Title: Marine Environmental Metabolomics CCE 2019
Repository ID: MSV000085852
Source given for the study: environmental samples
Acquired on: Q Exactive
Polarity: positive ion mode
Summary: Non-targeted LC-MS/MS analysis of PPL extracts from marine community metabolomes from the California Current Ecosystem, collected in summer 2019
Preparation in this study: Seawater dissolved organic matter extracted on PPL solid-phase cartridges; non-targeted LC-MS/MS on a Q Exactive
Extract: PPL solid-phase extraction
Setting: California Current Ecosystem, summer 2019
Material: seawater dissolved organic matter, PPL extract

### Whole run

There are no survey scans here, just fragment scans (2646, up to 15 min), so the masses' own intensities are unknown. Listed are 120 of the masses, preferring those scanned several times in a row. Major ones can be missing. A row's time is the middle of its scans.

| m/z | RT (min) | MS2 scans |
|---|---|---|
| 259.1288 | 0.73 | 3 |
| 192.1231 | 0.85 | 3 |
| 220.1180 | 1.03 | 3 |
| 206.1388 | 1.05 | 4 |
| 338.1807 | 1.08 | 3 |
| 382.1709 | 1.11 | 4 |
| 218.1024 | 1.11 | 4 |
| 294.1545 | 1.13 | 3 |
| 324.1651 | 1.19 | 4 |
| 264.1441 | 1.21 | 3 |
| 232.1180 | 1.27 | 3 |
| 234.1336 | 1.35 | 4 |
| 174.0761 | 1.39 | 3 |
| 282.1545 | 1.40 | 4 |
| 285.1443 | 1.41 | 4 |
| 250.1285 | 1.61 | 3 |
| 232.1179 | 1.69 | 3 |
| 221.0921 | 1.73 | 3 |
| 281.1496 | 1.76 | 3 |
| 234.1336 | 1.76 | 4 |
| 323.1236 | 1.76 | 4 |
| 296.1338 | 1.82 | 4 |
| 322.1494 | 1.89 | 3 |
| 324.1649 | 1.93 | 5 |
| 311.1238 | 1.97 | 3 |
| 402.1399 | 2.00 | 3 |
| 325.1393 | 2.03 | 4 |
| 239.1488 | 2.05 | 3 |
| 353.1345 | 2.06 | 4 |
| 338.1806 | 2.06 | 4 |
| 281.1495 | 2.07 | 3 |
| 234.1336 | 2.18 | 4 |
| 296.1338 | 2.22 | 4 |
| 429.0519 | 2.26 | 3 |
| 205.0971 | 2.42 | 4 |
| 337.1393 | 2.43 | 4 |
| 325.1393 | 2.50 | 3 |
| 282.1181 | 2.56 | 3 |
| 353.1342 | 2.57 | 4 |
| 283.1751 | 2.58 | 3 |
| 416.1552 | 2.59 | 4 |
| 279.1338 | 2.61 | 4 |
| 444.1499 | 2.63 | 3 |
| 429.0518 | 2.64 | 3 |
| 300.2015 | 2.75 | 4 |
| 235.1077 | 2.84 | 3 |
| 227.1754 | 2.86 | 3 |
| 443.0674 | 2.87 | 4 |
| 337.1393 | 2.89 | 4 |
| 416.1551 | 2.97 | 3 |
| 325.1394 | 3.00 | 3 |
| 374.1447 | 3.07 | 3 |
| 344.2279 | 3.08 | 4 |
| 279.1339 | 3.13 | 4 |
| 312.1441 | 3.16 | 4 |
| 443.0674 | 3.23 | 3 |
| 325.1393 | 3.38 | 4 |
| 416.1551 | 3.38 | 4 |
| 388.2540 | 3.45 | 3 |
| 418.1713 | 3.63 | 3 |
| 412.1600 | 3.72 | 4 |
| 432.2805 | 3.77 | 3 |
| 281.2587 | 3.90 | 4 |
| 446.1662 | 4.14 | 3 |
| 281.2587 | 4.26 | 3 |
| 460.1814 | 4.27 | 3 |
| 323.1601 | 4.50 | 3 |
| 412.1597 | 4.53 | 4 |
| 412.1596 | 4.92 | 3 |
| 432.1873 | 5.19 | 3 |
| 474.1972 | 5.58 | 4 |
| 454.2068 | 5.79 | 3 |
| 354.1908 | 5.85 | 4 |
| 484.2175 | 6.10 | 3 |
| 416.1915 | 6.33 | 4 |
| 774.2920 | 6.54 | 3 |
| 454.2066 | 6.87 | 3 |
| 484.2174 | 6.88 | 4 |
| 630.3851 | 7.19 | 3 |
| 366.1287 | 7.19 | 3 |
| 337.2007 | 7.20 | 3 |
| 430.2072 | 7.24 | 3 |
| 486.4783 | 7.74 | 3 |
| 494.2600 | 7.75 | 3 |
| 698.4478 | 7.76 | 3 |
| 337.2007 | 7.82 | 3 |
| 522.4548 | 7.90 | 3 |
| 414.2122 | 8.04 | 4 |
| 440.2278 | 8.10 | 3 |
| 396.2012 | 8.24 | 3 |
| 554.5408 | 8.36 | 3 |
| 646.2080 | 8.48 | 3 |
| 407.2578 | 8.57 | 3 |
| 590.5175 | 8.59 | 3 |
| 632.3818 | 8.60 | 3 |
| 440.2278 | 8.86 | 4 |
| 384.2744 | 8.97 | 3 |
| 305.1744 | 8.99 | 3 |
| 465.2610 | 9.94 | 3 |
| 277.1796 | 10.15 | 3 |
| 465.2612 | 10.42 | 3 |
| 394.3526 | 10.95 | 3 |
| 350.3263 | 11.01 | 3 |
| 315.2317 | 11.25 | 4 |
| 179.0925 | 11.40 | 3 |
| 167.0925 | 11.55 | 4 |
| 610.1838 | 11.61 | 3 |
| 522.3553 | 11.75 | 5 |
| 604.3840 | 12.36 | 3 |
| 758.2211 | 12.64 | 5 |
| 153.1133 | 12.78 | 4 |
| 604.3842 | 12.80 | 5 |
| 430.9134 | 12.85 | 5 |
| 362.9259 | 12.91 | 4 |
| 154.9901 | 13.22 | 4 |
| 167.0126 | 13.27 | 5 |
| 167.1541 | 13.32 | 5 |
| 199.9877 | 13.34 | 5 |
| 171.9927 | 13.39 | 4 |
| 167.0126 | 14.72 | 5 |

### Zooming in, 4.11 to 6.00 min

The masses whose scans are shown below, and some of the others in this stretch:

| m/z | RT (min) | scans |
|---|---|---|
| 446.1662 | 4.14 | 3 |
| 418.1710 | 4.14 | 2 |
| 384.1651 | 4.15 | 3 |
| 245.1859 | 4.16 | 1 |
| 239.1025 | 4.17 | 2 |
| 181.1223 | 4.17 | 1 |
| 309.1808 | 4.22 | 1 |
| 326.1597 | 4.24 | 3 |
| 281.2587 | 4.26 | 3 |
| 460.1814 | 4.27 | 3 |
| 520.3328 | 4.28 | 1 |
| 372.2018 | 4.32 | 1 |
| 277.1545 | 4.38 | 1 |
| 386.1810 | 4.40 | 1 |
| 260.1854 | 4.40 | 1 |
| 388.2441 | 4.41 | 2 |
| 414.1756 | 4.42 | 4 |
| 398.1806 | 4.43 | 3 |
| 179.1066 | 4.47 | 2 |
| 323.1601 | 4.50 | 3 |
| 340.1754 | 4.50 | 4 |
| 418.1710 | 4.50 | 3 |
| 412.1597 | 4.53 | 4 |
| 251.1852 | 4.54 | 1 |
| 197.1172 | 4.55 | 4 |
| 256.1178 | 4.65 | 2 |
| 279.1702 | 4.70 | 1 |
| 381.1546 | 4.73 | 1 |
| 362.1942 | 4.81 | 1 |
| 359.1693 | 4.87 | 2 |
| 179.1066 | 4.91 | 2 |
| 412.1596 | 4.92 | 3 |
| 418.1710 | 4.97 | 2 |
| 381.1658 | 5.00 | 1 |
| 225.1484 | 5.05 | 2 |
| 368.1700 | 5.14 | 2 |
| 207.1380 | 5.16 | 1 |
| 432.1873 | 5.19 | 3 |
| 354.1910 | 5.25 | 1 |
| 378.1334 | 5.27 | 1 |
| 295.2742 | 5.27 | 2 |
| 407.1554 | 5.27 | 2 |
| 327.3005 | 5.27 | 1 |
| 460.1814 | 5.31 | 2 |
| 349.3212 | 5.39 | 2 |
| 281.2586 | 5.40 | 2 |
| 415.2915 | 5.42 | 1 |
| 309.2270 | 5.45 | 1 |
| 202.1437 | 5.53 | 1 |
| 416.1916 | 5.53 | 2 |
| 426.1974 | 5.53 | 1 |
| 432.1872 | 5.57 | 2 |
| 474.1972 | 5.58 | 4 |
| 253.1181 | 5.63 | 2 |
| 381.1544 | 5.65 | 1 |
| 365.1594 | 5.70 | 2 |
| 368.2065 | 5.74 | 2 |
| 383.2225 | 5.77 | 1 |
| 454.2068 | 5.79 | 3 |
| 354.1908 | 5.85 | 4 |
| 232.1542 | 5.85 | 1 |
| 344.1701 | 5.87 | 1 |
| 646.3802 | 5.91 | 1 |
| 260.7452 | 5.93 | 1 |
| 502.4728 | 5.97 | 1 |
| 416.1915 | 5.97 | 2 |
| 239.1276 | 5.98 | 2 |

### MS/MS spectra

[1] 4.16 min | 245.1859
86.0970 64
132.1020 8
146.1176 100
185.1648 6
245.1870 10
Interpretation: Ion C12H25N2O3+, likely [M+H]+ of C12H24N2O3; structure open. (p = 0.99). Class: Carboxylic acids and derivatives.
Chance of each structure for C12H24N2O3 [M+H]+:
COC(=O)C(CC(C)C)NC(=O)C(N)C(C)C, p=12%
other, p=88%
Assigned peaks:
86.0970: C5H12N+
132.1020: C6H14NO2+
146.1176: C7H16NO2+ loss of C5H9NO
185.1648: C10H21N2O+ loss of C2H4O2
245.1870: C12H25N2O3+ precursor

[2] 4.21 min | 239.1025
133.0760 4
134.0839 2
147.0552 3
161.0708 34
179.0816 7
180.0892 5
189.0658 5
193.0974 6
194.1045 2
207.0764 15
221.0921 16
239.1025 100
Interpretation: Ion C11H15N2O4+, likely [M+H]+ of C11H14N2O4; structure open. (p = 0.98).
Chance of each structure for C11H14N2O4 [M+H]+:
3-[5-(3-methoxy-3-oxopropyl)pyrazin-2-yl]propanoic acid, COC(=O)CCc1cnc(CCC(=O)O)cn1, p=17%
other, p=83%
Assigned peaks:
133.0760: C8H9N2+
147.0552: C8H7N2O+ loss of C3H8O3
161.0708: C9H9N2O+ loss of C2H6O3
179.0816: C9H11N2O2+ loss of C2H4O2
180.0892: C9H12N2O2+•
189.0658: C10H9N2O2+
193.0974: C10H13N2O2+ loss of CH2O2
207.0764: C10H11N2O3+ loss of CH4O
221.0921: C11H13N2O3+ loss of H2O
239.1025: C11H15N2O4+ precursor

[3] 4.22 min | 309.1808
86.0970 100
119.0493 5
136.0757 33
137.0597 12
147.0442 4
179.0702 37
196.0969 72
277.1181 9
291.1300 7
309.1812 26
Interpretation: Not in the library, but it fragments like Ile-Tyr (CCC(C)C(N)C(=O)NC(Cc1ccc(O)cc1)C(=O)O) offset by +14.0157 = +CH2. Likely C16H24N2O4, observed as [M+H]+. The scaffold is a hypothesis.
Assigned peaks:
86.0970: C5H12N+
119.0493: C8H7O+
136.0757: C8H10NO+
137.0597: C8H9O2+
147.0442: C9H7O2+
179.0702: C10H11O3+
196.0969: C10H14NO3+
309.1812: C16H25N2O4+ precursor

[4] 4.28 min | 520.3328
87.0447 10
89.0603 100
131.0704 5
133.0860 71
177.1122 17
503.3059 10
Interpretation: Tentative: undecaethylene glycol (C22H46O12, [M+NH4]+), OCCOCCOCCOCCOCCOCCOCCOCCOCCOCCOCCO, or a close isomer.
Assigned peaks:
87.0447: C4H7O2+
89.0603: C4H9O2+
131.0704: C6H11O3+
133.0860: C6H13O3+
177.1122: C8H17O4+
503.3059: C22H47O12+ loss of NH3

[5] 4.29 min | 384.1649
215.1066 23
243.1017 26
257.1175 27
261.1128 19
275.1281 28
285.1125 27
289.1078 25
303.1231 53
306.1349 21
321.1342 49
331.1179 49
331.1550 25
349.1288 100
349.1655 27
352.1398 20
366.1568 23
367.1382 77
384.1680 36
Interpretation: The ion is C18H26NO8+. (p = 1.00).
Assigned peaks:
215.1066: C14H15O2+
243.1017: C15H15O3+
257.1175: C16H17O3+
261.1128: C15H17O4+
275.1281: C16H19O4+
285.1125: C17H17O4+
289.1078: C16H17O5+
303.1231: C17H19O5+
306.1349: C16H20NO5+ loss of C2H6O3
321.1342: C17H21O6+ loss of CH5NO2
331.1179: C18H19O6+ loss of 2 H2O + NH3
349.1288: C18H21O7+ loss of H2O + NH3
352.1398: C17H22NO7+ loss of CH4O
384.1680: C18H26NO8+ precursor

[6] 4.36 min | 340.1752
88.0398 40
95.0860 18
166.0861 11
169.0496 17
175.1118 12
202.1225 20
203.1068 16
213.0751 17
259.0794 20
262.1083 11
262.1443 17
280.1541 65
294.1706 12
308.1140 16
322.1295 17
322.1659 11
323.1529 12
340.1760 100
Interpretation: Ion C17H26NO6+, likely [M+H]+ of C17H25NO6; structure open. (p = 0.85).
Assigned peaks:
88.0398: C3H6NO2+
95.0860: C7H11+
166.0861: C9H12NO2+
169.0496: C8H9O4+
175.1118: C12H15O+
202.1225: C13H16NO+
203.1068: C13H15O2+
262.1083: C14H16NO4+
262.1443: C15H20NO3+ loss of C2H6O3
280.1541: C15H22NO4+ loss of C2H4O2
294.1706: C16H24NO4+ loss of CH2O2
322.1659: C17H24NO5+ loss of H2O
340.1760: C17H26NO6+ precursor

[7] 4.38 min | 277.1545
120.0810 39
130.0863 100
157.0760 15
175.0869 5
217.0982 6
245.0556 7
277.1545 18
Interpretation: Ion C15H21N2O3+, likely [M+H]+ of C15H20N2O3; structure open. (p = 0.85). Class: Carboxylic acids and derivatives.
Assigned peaks:
120.0810: C8H10N+
130.0863: C6H12NO2+
157.0760: C10H9N2+
175.0869: C10H11N2O+
217.0982: C12H13N2O2+ loss of C3H8O
277.1545: C15H21N2O3+ precursor

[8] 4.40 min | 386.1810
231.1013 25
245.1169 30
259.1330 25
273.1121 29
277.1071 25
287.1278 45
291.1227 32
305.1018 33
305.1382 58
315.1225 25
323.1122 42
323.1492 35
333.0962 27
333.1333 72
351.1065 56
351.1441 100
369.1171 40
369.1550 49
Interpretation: Ion C18H28NO8+, likely [M+NH4]+ of C18H24O8; structure open. (p = 0.97).
Assigned peaks:
245.1169: C15H17O3+
259.1330: C16H19O3+
273.1121: C16H17O4+
277.1071: C15H17O5+
287.1278: C17H19O4+
291.1227: C16H19O5+
305.1018: C16H17O6+
305.1382: C17H21O5+
315.1225: C18H19O5+
323.1122: C16H19O7+
323.1492: C17H23O6+ loss of CH5NO2
333.1333: C18H21O6+ loss of 2 H2O + NH3
351.1441: C18H23O7+ loss of H2O + NH3
369.1550: C18H25O8+ loss of NH3

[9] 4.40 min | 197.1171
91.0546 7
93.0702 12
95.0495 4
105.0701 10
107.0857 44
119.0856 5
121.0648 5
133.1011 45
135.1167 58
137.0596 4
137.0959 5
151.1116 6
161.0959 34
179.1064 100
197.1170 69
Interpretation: Putatively Loliolide (C11H16O3, [M+H]+): CC1(C)CC(O)CC2(C)OC(=O)C=C12. Class: Organoheterocyclic compounds / Benzofurans.
Assigned peaks:
91.0546: C7H7+
93.0702: C7H9+
95.0495: C6H7O+
105.0701: C8H9+ loss of C3H8O3
107.0857: C8H11+ loss of C3H6O3
119.0856: C9H11+ loss of C2H6O3
121.0648: C8H9O+ loss of C3H8O2
133.1011: C10H13+ loss of CH2O2 + H2O
135.1167: C10H15+ loss of CH2O3
137.0596: C8H9O2+ loss of C3H8O
137.0959: C9H13O+ loss of C2H4O2
151.1116: C10H15O+ loss of CH2O2
161.0959: C11H13O+ loss of 2 H2O
179.1064: C11H15O2+ loss of H2O
197.1170: C11H17O3+ precursor

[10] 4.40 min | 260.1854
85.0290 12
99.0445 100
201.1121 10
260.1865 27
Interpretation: The ion is C13H26NO4+. (p = 1.00).
Chance of each structure for C13H26NO4 [M]+:
[4-carboxy-3-(3-methylbutanoyloxy)butyl]-trimethylazanium, CC(C)CC(=O)OC(CC[N+](C)(C)C)CC(=O)O, p=8%
(4-carboxy-3-pentanoyloxybutyl)-trimethylazanium, CCCCC(=O)OC(CC[N+](C)(C)C)CC(=O)O, p=5%
other, p=87%
Assigned peaks:
85.0290: C4H5O2+
99.0445: C5H7O2+
201.1121: C10H17O4+ loss of C3H9N
260.1865: C13H26NO4+ precursor

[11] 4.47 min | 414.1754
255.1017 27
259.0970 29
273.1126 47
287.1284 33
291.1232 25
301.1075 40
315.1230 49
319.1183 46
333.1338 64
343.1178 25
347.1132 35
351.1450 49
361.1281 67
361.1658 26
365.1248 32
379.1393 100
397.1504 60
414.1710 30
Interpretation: Ion C19H28NO9+, likely [M+NH4]+ of C19H24O9; structure open. (p = 0.98).
Assigned peaks:
255.1017: C16H15O3+
273.1126: C16H17O4+
287.1284: C17H19O4+
291.1232: C16H19O5+
301.1075: C17H17O5+
315.1230: C18H19O5+
319.1183: C17H19O6+
333.1338: C18H21O6+
343.1178: C19H19O6+
347.1132: C18H19O7+
351.1450: C18H23O7+ loss of CH5NO2
361.1281: C19H21O7+ loss of 2 H2O + NH3
365.1248: C18H21O8+
379.1393: C19H23O8+ loss of H2O + NH3
397.1504: C19H25O9+ loss of NH3

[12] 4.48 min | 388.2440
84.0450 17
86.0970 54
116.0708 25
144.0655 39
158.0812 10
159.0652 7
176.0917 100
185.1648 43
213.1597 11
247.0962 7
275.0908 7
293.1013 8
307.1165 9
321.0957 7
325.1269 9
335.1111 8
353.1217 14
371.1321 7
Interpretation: Ion C18H34N3O6+, likely [M+H]+ of C18H33N3O6; structure open. (p = 0.99).
Assigned peaks:
84.0450: C4H6NO+
86.0970: C5H12N+
116.0708: C5H10NO2+
144.0655: C6H10NO3+
158.0812: C7H12NO3+
159.0652: C7H11O4+
176.0917: C7H14NO4+
185.1648: C10H21N2O+
213.1597: C11H21N2O2+

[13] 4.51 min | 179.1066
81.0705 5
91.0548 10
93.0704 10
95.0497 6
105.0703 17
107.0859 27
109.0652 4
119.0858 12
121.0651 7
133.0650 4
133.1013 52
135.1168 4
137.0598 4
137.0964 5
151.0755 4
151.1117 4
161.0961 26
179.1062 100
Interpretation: The ion is C11H15O2+. (p = 1.00).
Assigned peaks:
81.0705: C6H9+ loss of C5H6O2
91.0548: C7H7+ loss of C4H8O2
93.0704: C7H9+ loss of C4H6O2
95.0497: C6H7O+ loss of C5H8O
105.0703: C8H9+ loss of C3H6O2
107.0859: C8H11+ loss of C3H4O2
109.0652: C7H9O+ loss of C4H6O
119.0858: C9H11+ loss of C2H4O2
121.0651: C8H9O+ loss of C3H6O
133.0650: C9H9O+ loss of C2H6O
133.1013: C10H13+ loss of CH2O2
135.1168: C10H15+ loss of CO2
137.0598: C8H9O2+ loss of C3H6
137.0964: C9H13O+ loss of C2H2O
151.0755: C9H11O2+ loss of C2H4
151.1117: C10H15O+ loss of CO
161.0961: C11H13O+ loss of H2O
179.1062: C11H15O2+ precursor

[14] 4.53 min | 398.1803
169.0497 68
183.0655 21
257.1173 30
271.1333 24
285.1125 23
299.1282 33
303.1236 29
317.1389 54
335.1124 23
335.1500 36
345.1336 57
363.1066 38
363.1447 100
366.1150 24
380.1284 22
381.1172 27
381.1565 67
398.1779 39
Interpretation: Ion C19H28NO8+, likely [M+NH4]+ of C19H24O8; structure open. (p = 0.97).
Assigned peaks:
169.0497: C8H9O4+
183.0655: C9H11O4+
257.1173: C16H17O3+
271.1333: C17H19O3+
285.1125: C17H17O4+
299.1282: C18H19O4+
303.1236: C17H19O5+
317.1389: C18H21O5+
335.1124: C17H19O7+
335.1500: C18H23O6+ loss of CH5NO2
345.1336: C19H21O6+ loss of 2 H2O + NH3
363.1447: C19H23O7+ loss of H2O + NH3
381.1565: C19H25O8+ loss of NH3
398.1779: C19H28NO8+ precursor

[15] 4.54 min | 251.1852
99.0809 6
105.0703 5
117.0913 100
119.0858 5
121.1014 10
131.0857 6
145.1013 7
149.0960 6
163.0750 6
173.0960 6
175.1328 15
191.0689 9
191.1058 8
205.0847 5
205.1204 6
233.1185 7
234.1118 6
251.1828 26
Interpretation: Ion C12H27O5+, likely [M+H]+ of C12H26O5; structure open. (p = 0.99). Class: Organooxygen compounds.
Assigned peaks:
99.0809: C6H11O+
105.0703: C8H9+
117.0913: C6H13O2+
119.0858: C9H11+
121.1014: C9H13+
131.0857: C10H11+
149.0960: C10H13O+
175.1328: C9H19O3+ loss of C3H8O2

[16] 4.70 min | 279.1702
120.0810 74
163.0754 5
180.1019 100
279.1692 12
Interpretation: Ion C15H23N2O3+, likely [M+H]+ of C15H22N2O3; structure open. (p = 0.95). Class: Carboxylic acids and derivatives.
Assigned peaks:
120.0810: C8H10N+
163.0754: C10H11O2+
180.1019: C10H14NO2+ loss of C5H9NO
279.1692: C15H23N2O3+ precursor

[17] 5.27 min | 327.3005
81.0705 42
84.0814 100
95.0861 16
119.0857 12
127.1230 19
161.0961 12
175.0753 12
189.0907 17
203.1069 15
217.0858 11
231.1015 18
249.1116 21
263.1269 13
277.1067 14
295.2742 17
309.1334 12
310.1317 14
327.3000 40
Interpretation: Ion C19H39N2O2+, likely [M+H]+ of C19H38N2O2; structure open. (p = 0.89).
Assigned peaks:
81.0705: C6H9+
84.0814: C5H10N+
95.0861: C7H11+
119.0857: C9H11+
127.1230: C7H15N2+
161.0961: C11H13O+
295.2742: C18H35N2O+ loss of CH4O
327.3000: C19H39N2O2+ precursor

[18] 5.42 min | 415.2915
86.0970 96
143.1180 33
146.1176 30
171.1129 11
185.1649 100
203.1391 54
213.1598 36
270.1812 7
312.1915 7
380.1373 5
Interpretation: Ion C20H39N4O5+, likely [M+H]+ of C20H38N4O5; structure open. (p = 0.98). Class: Polypeptides.
Assigned peaks:
86.0970: C5H12N+
143.1180: C7H15N2O+
146.1176: C7H16NO2+
171.1129: C8H15N2O2+
185.1649: C10H21N2O+
203.1391: C9H19N2O3+
213.1598: C11H21N2O2+
270.1812: C13H24N3O3+
312.1915: C15H26N3O4+

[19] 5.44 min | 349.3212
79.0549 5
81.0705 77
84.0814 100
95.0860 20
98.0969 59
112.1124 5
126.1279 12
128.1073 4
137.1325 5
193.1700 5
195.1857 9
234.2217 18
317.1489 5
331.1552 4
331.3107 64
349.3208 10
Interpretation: Ion C22H41N2O+, likely [M+H]+ of C22H40N2O; structure open. (p = 0.75).
Assigned peaks:
79.0549: C6H7+
81.0705: C6H9+
84.0814: C5H10N+
95.0860: C7H11+
98.0969: C6H12N+
112.1124: C7H14N+
126.1279: C8H16N+
128.1073: C7H14NO+
137.1325: C10H17+
193.1700: C12H21N2+
195.1857: C12H23N2+
234.2217: C16H28N+
331.3107: C22H39N2+ loss of H2O
349.3208: C22H41N2O+ precursor

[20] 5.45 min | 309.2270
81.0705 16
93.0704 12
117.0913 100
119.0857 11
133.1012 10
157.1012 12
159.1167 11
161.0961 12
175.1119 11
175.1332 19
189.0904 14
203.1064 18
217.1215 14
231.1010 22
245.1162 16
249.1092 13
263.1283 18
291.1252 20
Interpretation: Ion C15H33O6+, likely [M+H]+ of C15H32O6; structure open. (p = 0.94).
Assigned peaks:
81.0705: C6H9+
93.0704: C7H9+
117.0913: C6H13O2+
119.0857: C9H11+
133.1012: C10H13+
157.1012: C12H13+
159.1167: C12H15+
161.0961: C11H13O+
175.1332: C9H19O3+

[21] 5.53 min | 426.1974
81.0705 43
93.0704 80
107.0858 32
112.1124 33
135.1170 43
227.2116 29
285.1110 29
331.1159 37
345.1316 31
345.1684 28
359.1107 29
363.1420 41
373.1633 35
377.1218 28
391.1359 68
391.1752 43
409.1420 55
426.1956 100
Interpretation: Low-mass fragments fit 135.1170 C10H15+, 112.1124 C7H14N+, 107.0858 C8H11+, 93.0704 C7H9+, 81.0705 C6H9+.

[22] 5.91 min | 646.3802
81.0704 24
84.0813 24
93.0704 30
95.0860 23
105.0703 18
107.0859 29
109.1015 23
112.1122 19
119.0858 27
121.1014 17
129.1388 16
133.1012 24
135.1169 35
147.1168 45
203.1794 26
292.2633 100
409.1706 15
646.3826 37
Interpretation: Formula candidates: C32H56NO12+ 0.56; C33H52N5O8+ 0.10. Under C32H56NO12+: assigned ions: 409.1706 C17H29O11+, 292.2633 C19H34NO+, 203.1794 C15H23+, 147.1168 C11H15+, 135.1169 C10H15+, 133.1012 C10H13+, 121.1014 C9H13+, 119.0858 C9H11+, 109.1015 C8H13+, 107.0859 C8H11+, 105.0703 C8H9+, 95.0860 C7H11+, 93.0704 C7H9+, 81.0704 C6H9+.

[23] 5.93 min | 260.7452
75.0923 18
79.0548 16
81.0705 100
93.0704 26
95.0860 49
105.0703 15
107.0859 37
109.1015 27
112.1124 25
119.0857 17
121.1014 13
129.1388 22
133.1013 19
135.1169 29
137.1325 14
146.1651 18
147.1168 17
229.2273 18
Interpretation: Not annotated.

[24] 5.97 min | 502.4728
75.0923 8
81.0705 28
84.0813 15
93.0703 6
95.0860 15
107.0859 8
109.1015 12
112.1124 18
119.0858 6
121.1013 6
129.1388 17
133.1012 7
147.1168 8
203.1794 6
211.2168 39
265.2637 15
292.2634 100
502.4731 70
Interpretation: Best ion formula, uncertain: C32H60N3O+. (p = 0.53).
Assigned peaks:
75.0923: C3H11N2+
81.0705: C6H9+
84.0813: C5H10N+
93.0703: C7H9+
95.0860: C7H11+
107.0859: C8H11+
109.1015: C8H13+
112.1124: C7H14N+
119.0858: C9H11+
121.1013: C9H13+
129.1388: C7H17N2+
133.1012: C10H13+
147.1168: C11H15+
203.1794: C15H23+
211.2168: C13H27N2+
265.2637: C17H33N2+
292.2634: C19H34NO+
502.4731: C32H60N3O+ precursor

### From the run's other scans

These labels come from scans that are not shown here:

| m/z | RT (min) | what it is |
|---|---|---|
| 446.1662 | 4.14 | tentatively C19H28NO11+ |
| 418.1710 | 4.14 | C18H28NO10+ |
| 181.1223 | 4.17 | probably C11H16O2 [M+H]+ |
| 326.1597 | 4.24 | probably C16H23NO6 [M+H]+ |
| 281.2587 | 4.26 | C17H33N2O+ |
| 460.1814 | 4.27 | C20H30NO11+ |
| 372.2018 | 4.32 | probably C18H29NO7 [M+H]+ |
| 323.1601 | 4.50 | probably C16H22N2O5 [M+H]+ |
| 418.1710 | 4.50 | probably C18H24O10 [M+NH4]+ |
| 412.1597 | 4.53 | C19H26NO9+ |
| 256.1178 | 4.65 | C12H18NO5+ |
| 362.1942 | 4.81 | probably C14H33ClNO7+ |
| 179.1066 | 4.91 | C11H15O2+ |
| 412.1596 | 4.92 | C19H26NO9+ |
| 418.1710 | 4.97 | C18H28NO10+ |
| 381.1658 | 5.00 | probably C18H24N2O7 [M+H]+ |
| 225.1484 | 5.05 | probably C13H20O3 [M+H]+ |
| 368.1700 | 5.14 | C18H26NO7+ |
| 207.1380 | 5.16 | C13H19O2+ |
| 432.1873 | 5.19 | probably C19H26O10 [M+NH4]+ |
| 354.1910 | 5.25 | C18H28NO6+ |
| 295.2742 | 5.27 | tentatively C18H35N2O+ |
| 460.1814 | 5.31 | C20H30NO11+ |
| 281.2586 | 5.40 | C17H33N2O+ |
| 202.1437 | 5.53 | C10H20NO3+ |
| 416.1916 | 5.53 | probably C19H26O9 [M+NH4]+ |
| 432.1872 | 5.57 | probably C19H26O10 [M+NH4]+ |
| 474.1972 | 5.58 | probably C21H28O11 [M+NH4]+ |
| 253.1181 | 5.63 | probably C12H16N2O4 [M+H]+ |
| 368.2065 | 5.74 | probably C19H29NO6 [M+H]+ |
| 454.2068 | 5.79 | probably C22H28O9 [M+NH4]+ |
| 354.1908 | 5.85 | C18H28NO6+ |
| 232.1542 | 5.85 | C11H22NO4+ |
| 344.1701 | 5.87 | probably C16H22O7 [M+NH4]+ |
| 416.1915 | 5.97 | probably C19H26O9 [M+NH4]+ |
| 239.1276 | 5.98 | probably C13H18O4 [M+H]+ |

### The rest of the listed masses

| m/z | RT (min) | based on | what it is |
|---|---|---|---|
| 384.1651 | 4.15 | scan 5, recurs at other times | C18H26NO8+ (perhaps background, or a peak's tail) |
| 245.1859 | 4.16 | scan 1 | probably C12H24N2O3 [M+H]+ |
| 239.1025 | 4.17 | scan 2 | probably C11H14N2O4 [M+H]+ |
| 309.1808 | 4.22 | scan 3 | probably C16H24N2O4 [M+H]+ |
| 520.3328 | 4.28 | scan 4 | tentatively undecaethylene glycol or an isomer, C22H46O12 [M+NH4]+, usually a lab contaminant |
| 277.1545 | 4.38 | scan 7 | probably C15H20N2O3 [M+H]+ |
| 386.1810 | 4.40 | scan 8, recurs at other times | probably C18H24O8 [M+NH4]+ (perhaps background, or a peak's tail) |
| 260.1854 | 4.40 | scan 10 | C13H26NO4+ |
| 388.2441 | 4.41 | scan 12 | probably C18H33N3O6 [M+H]+ |
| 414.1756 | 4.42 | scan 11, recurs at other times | probably C19H24O9 [M+NH4]+ (perhaps background, or a peak's tail) |
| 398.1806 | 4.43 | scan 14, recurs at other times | probably C19H24O8 [M+NH4]+ (perhaps background, or a peak's tail) |
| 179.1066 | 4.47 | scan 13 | C11H15O2+ |
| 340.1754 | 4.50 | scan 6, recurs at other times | probably C17H25NO6 [M+H]+ (perhaps background, or a peak's tail) |
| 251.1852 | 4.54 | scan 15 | probably C12H26O5 [M+H]+ |
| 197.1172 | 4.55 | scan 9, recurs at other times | putatively Loliolide, C11H16O3 [M+H]+ (perhaps background, or a peak's tail) |
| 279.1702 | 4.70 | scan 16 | probably C15H22N2O3 [M+H]+ |
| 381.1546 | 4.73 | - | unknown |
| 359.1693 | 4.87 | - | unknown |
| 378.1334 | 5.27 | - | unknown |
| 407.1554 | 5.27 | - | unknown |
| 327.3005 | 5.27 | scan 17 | probably C19H38N2O2 [M+H]+ |
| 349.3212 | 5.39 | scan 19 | probably C22H40N2O [M+H]+ |
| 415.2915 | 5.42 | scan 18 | probably C20H38N4O5 [M+H]+ |
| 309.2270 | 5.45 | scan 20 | probably C15H32O6 [M+H]+ |
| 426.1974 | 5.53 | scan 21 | unknown |
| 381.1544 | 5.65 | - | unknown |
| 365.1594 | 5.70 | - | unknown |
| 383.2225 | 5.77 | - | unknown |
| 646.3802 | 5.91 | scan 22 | unknown |
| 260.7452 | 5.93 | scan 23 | unknown |
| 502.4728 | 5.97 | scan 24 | tentatively C32H60N3O+ |